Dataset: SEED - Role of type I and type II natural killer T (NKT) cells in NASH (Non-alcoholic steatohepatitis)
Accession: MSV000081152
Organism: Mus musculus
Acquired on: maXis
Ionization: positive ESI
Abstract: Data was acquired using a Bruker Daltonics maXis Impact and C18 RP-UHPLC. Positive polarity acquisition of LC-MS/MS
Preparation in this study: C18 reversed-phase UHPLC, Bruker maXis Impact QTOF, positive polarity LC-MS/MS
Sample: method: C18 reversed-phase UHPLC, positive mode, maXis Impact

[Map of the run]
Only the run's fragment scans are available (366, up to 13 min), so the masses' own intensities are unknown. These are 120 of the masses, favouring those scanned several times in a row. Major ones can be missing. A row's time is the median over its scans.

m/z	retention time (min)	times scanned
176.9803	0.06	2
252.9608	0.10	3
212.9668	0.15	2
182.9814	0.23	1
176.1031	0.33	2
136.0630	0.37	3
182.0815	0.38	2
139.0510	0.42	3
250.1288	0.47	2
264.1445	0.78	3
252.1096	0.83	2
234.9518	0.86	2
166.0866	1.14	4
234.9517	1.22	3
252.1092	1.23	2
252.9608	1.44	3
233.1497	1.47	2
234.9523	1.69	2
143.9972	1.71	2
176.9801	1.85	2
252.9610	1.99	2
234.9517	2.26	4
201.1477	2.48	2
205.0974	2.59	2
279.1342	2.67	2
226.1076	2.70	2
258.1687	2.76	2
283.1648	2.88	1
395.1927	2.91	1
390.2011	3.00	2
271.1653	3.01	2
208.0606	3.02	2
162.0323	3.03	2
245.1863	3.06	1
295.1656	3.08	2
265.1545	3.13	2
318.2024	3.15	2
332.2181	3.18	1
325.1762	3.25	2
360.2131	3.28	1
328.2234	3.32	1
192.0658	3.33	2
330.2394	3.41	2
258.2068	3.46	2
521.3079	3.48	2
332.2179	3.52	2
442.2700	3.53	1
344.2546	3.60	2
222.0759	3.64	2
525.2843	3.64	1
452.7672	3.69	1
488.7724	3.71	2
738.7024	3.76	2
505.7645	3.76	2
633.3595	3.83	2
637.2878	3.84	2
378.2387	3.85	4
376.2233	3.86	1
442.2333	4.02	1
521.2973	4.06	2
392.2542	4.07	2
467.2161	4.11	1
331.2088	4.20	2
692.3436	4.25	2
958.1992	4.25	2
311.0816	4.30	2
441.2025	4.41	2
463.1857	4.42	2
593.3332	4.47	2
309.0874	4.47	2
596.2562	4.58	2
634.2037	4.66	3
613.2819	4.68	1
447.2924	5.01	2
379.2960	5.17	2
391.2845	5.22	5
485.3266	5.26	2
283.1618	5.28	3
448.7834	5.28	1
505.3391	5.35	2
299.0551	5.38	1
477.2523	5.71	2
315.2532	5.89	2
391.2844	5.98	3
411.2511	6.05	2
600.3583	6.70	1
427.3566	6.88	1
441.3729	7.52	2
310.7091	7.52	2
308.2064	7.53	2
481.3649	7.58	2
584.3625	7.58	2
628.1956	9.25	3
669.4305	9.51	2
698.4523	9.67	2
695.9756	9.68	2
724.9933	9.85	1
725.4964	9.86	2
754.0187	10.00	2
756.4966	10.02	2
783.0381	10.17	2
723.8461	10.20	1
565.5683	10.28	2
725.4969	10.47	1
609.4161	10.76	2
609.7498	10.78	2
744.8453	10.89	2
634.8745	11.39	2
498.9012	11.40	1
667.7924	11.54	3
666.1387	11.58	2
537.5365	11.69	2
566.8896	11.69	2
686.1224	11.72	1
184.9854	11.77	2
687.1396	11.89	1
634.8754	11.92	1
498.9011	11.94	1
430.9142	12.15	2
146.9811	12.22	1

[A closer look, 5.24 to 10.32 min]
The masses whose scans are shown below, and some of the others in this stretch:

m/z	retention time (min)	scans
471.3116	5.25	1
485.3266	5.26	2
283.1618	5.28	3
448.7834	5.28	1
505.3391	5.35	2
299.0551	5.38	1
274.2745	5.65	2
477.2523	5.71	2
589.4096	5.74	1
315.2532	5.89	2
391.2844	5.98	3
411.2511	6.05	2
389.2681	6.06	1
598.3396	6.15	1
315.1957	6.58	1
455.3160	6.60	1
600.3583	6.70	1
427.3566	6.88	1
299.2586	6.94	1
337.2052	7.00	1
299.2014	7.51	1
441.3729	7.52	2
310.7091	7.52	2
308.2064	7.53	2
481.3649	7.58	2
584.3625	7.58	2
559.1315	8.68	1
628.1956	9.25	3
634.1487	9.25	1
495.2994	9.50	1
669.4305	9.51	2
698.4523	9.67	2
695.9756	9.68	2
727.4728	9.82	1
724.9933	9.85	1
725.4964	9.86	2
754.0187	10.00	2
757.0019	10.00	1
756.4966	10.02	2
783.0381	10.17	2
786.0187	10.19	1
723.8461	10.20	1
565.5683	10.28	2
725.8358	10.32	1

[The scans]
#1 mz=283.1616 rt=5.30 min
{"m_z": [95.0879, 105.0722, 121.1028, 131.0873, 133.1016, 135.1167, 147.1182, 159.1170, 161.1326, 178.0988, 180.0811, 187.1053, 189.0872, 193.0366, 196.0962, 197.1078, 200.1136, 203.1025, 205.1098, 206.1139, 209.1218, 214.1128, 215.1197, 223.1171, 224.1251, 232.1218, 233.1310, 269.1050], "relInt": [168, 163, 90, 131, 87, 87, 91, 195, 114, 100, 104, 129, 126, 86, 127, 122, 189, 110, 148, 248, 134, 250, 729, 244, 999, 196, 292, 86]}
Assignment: Not annotated.

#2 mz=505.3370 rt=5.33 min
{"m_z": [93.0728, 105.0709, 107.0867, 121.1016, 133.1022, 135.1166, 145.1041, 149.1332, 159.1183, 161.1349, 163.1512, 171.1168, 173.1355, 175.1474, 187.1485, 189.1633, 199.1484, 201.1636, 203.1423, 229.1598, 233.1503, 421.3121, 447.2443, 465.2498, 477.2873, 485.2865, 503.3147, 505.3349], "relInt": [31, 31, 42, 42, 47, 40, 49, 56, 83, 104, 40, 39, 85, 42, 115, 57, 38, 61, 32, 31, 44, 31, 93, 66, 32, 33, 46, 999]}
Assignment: Small ions: 171.1168 C13H15+, 149.1332 C11H17+, 135.1166 C10H15+, 133.1022 C10H13+, 121.1016 C9H13+, 107.0867 C8H11+, 105.0709 C8H9+.

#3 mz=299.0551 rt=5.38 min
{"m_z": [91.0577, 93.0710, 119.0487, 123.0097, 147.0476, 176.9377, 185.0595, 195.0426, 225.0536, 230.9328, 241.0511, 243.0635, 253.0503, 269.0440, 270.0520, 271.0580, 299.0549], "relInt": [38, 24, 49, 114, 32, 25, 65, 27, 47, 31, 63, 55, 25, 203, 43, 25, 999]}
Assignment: Ion formula C16H11O6+; adduct and structure open. This scan alone may not settle the call.

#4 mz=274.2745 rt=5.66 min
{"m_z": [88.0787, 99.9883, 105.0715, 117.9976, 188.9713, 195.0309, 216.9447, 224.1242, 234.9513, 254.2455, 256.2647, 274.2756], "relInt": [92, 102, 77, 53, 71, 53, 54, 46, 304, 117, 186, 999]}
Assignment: Ion formula C16H36NO2+; adduct and structure open.

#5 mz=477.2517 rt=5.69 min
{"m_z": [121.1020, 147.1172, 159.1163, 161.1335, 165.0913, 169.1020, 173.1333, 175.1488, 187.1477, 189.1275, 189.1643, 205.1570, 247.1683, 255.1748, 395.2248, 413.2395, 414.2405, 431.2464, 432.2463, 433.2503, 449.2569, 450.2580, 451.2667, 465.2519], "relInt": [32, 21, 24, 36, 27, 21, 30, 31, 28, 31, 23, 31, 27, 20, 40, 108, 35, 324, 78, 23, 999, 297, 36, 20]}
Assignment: Precursor loses CO to 449.2569, CH2O2 to 431.2464.

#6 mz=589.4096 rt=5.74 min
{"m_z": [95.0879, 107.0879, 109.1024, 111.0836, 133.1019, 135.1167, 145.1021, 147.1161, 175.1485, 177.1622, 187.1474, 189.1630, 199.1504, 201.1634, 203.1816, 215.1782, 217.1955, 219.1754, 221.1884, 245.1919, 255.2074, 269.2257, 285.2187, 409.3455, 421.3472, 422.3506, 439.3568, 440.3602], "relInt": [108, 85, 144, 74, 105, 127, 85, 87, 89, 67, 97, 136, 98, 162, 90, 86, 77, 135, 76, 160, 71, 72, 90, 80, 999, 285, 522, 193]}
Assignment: Small ions: 145.1021 C11H13+, 135.1167 C10H15+, 133.1019 C10H13+.

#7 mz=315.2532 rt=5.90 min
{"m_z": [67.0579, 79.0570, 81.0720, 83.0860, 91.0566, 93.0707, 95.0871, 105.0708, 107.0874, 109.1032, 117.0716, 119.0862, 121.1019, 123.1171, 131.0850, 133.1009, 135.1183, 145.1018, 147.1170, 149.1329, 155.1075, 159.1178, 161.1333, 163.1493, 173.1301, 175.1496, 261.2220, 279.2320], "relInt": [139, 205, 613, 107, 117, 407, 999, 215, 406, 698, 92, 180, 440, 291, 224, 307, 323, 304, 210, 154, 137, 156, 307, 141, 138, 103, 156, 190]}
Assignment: Likely formula C18H34O4 ([M+H]+, ion C18H35O4+). (p = 0.89).
Chance of each structure for C18H34O4 [M+H]+: 18-hydroxy-(9,10)-epoxy-octadecanoate, O=C(O)CCCCCCCC1OC1CCCCCCCCO (0.11) | none of these (0.89)
Peaks: 83.0860: C6H11+ | 93.0707: C7H9+ | 105.0708: C8H9+ | 119.0862: C9H11+ | 121.1019: C9H13+ | 123.1171: C9H15+ | 133.1009: C10H13+ | 135.1183: C10H15+ | 145.1018: C11H13+ | 147.1170: C11H15+ | 149.1329: C11H17+ | 155.1075: C9H15O2+ | 159.1178: C12H15+ | 161.1333: C12H17+ | 163.1493: C12H19+ | 261.2220: C18H29O+ | 279.2320: C18H31O2+

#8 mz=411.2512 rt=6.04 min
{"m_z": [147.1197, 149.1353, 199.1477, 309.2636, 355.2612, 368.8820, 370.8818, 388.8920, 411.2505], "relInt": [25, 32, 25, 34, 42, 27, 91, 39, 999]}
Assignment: Tentative composition C24H36NaO4+. This scan alone may not settle the call.

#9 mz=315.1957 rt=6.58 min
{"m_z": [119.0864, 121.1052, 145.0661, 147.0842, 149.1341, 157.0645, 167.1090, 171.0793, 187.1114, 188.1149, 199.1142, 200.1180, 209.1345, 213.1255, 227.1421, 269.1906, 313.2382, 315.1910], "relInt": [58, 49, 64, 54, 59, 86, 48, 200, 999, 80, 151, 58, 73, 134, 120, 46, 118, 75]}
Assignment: Ion formula C20H27O3+; adduct and structure open. This scan alone may not settle the call.

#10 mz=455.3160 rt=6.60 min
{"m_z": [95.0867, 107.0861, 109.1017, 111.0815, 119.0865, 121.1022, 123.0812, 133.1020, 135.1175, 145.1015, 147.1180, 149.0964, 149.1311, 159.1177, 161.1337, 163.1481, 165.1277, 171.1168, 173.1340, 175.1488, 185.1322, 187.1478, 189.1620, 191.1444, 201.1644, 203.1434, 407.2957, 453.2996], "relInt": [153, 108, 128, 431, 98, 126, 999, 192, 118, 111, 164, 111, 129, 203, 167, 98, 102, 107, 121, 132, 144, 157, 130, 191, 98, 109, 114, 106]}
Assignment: Likely formula C29H42O4 ([M+H]+, ion C29H43O4+). (p = 0.72).
Peaks: 95.0867: C7H11+ | 107.0861: C8H11+ | 109.1017: C8H13+ | 111.0815: C7H11O+ | 119.0865: C9H11+ | 121.1022: C9H13+ | 123.0812: C8H11O+ | 133.1020: C10H13+ | 135.1175: C10H15+ | 145.1015: C11H13+ | 147.1180: C11H15+ | 149.0964: C10H13O+ | 159.1177: C12H15+ | 161.1337: C12H17+ | 163.1481: C12H19+ | 165.1277: C11H17O+ | 171.1168: C13H15+ | 173.1340: C13H17+ | 175.1488: C13H19+ | 185.1322: C14H17+ | 187.1478: C14H19+ | 191.1444: C13H19O+ | 201.1644: C15H21+ | 203.1434: C14H19O+ | 407.2957: C28H39O2+

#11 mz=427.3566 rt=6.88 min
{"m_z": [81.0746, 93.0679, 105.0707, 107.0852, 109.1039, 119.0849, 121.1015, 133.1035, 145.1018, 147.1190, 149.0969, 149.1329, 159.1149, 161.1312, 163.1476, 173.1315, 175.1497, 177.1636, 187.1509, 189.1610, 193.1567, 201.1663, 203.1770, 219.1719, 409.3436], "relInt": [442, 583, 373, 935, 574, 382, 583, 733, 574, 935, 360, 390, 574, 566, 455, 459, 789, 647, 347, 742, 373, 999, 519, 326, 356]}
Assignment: Ion formula C29H47O2+; adduct and structure open. This scan alone may not settle the call.

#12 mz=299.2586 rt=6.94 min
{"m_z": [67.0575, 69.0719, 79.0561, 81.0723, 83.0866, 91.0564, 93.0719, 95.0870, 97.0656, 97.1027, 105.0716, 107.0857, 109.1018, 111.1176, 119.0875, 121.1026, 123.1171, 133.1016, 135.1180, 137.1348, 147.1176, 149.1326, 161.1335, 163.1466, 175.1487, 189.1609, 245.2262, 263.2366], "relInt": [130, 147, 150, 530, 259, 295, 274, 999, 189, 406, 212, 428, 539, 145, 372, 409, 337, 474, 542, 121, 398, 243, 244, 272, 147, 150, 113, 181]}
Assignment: Ion formula C18H35O3+; adduct and structure open.

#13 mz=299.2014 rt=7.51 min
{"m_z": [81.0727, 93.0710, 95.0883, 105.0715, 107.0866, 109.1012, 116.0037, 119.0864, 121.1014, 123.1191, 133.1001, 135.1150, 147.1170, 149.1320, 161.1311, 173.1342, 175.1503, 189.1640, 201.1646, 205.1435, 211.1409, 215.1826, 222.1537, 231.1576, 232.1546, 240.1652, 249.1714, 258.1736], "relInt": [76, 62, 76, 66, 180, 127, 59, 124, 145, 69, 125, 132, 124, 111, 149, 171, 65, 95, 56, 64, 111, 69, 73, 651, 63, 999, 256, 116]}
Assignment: Small ions: 147.1170 C11H15+, 121.1014 C9H13+, 119.0864 C9H11+, 109.1012 C8H13+, 107.0866 C8H11+.

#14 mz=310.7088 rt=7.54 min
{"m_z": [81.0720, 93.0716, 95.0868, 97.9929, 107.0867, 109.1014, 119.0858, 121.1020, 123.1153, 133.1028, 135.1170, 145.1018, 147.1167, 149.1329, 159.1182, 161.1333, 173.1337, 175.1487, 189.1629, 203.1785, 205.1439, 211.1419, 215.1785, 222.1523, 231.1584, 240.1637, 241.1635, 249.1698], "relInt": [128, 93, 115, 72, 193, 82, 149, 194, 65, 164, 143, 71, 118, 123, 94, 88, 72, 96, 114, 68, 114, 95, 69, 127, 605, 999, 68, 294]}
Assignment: Small ions: 109.1014 C8H13+, 107.0867 C8H11+.

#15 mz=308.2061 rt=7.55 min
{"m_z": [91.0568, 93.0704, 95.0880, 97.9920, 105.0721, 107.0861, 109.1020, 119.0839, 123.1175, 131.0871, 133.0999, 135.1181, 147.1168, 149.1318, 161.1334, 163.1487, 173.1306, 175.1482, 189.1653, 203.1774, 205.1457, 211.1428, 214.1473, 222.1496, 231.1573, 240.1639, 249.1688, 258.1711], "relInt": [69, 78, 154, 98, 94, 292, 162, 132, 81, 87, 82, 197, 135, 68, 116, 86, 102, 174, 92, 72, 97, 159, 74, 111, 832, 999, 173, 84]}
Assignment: Small ions: 163.1487 C12H19+, 161.1334 C12H17+, 147.1168 C11H15+, 123.1175 C9H15+, 109.1020 C8H13+, 107.0861 C8H11+, 93.0704 C7H9+.

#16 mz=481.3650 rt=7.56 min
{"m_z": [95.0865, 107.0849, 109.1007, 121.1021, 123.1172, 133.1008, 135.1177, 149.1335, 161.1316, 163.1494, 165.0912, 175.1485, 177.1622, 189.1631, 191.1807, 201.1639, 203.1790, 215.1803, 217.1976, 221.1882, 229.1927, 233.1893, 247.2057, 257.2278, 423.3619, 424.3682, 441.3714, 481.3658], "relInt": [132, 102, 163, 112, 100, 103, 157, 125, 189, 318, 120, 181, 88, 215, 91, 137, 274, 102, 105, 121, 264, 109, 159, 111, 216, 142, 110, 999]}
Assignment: Likely formula C30H50O3 ([M+Na]+, ion C30H50NaO3+). (p = 0.86).
Peaks: 95.0865: C7H11+ | 109.1007: C8H13+ | 121.1021: C9H13+ | 123.1172: C9H15+ | 133.1008: C10H13+ | 135.1177: C10H15+ | 149.1335: C11H17+ | 163.1494: C12H19+ | 165.0912: C10H13O2+ | 175.1485: C13H19+ | 191.1807: C14H23+ | 201.1639: C15H21+ | 215.1803: C16H23+ | 221.1882: C13H26NaO+ | 233.1893: C14H26NaO+ | 247.2057: C17H27O+ | 257.2278: C19H29+ | 424.3682: C28H49NaO+• | 481.3658: C30H50NaO3+ precursor

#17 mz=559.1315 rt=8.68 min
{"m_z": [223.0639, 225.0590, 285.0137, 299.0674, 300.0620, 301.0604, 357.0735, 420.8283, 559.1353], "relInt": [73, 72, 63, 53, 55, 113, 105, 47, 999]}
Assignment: Reads as siloxane background ion. This scan alone may not settle the call. (p = 0.93)

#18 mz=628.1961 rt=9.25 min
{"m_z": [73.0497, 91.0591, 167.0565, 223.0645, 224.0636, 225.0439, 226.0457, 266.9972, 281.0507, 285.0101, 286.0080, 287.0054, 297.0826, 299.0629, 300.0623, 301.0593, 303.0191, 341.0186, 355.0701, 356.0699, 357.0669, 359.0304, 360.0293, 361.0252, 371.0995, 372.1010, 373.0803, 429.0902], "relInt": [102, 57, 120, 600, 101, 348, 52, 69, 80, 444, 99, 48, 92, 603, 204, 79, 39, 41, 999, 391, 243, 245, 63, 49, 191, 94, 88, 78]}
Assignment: Reads as siloxane background ion. (p = 0.95)

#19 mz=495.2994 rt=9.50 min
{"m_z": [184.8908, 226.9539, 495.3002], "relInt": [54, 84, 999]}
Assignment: Tentative composition C33H39N2O2+. This scan alone may not settle the call.

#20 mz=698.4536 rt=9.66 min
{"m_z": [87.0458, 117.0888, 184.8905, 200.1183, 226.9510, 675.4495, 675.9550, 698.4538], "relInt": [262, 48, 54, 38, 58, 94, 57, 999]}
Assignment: Reads as siloxane background ion. This scan alone may not settle the call. (p = 0.93)

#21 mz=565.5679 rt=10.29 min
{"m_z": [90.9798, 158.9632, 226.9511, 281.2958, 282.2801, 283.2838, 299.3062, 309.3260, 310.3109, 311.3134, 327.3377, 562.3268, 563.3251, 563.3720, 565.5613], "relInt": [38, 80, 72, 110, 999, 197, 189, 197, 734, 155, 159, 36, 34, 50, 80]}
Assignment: Likely N-[2-(hexadecanoylamino)ethyl]octadecanamide, CCCCCCCCCCCCCCCCCC(=O)NCCNC(=O)CCCCCCCCCCCCCCC or a close isomer (C36H72N2O2, [M+H]+). (p = 0.73). Likely class: Fatty Acyls.
Peaks: 281.2958: C18H37N2+ | 282.2801: C18H36NO+ | 299.3062: C18H39N2O+ | 309.3260: C20H41N2+ | 310.3109: C20H40NO+ | 327.3377: C20H43N2O+

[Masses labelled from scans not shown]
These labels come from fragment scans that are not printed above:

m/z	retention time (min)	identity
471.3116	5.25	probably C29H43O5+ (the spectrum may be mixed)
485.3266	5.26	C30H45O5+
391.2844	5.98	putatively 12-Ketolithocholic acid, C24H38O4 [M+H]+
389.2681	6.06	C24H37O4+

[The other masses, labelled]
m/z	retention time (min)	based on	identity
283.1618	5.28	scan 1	not assigned
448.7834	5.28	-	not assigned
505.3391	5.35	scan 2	not assigned
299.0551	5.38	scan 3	probably C16H11O6+
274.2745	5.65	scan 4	probably C16H36NO2+
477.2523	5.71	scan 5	not assigned
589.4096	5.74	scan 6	not assigned
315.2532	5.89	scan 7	probably C18H34O4 [M+H]+
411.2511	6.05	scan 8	tentatively C24H36NaO4+
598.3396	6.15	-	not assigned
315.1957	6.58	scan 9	probably C20H27O3+
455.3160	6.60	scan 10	probably C29H42O4 [M+H]+
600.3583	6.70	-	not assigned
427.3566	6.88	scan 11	probably C29H47O2+
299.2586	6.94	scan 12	probably C18H35O3+
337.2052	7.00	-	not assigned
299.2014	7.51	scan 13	not assigned
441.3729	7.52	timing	probably [M+H-H2O]+ of the molecule that gives 481.3649 (C30H50O3)
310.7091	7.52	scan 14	not assigned
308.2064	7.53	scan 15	not assigned
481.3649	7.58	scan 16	probably C30H50O3 [M+Na]+
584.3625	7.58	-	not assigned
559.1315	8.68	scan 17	probably a siloxane background ion
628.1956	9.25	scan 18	probably a siloxane background ion
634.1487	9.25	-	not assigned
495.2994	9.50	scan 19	tentatively C33H39N2O2+
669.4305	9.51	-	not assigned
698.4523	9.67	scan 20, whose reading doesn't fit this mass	not assigned
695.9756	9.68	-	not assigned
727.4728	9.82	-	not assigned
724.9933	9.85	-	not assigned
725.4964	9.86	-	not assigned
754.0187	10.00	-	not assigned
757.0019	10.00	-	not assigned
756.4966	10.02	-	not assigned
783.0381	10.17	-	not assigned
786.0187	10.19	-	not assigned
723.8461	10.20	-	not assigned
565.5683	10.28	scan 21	likely N-[2-(hexadecanoylamino)ethyl]octadecanamide or an isomer, C36H72N2O2 [M+H]+, usually a lab contaminant
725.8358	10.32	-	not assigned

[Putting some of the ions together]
- At 7.58 min, 2 masses probably come from one molecule, C30H50O3: 481.3649 [M+Na]+ and 441.3729 [M+H-H2O]+.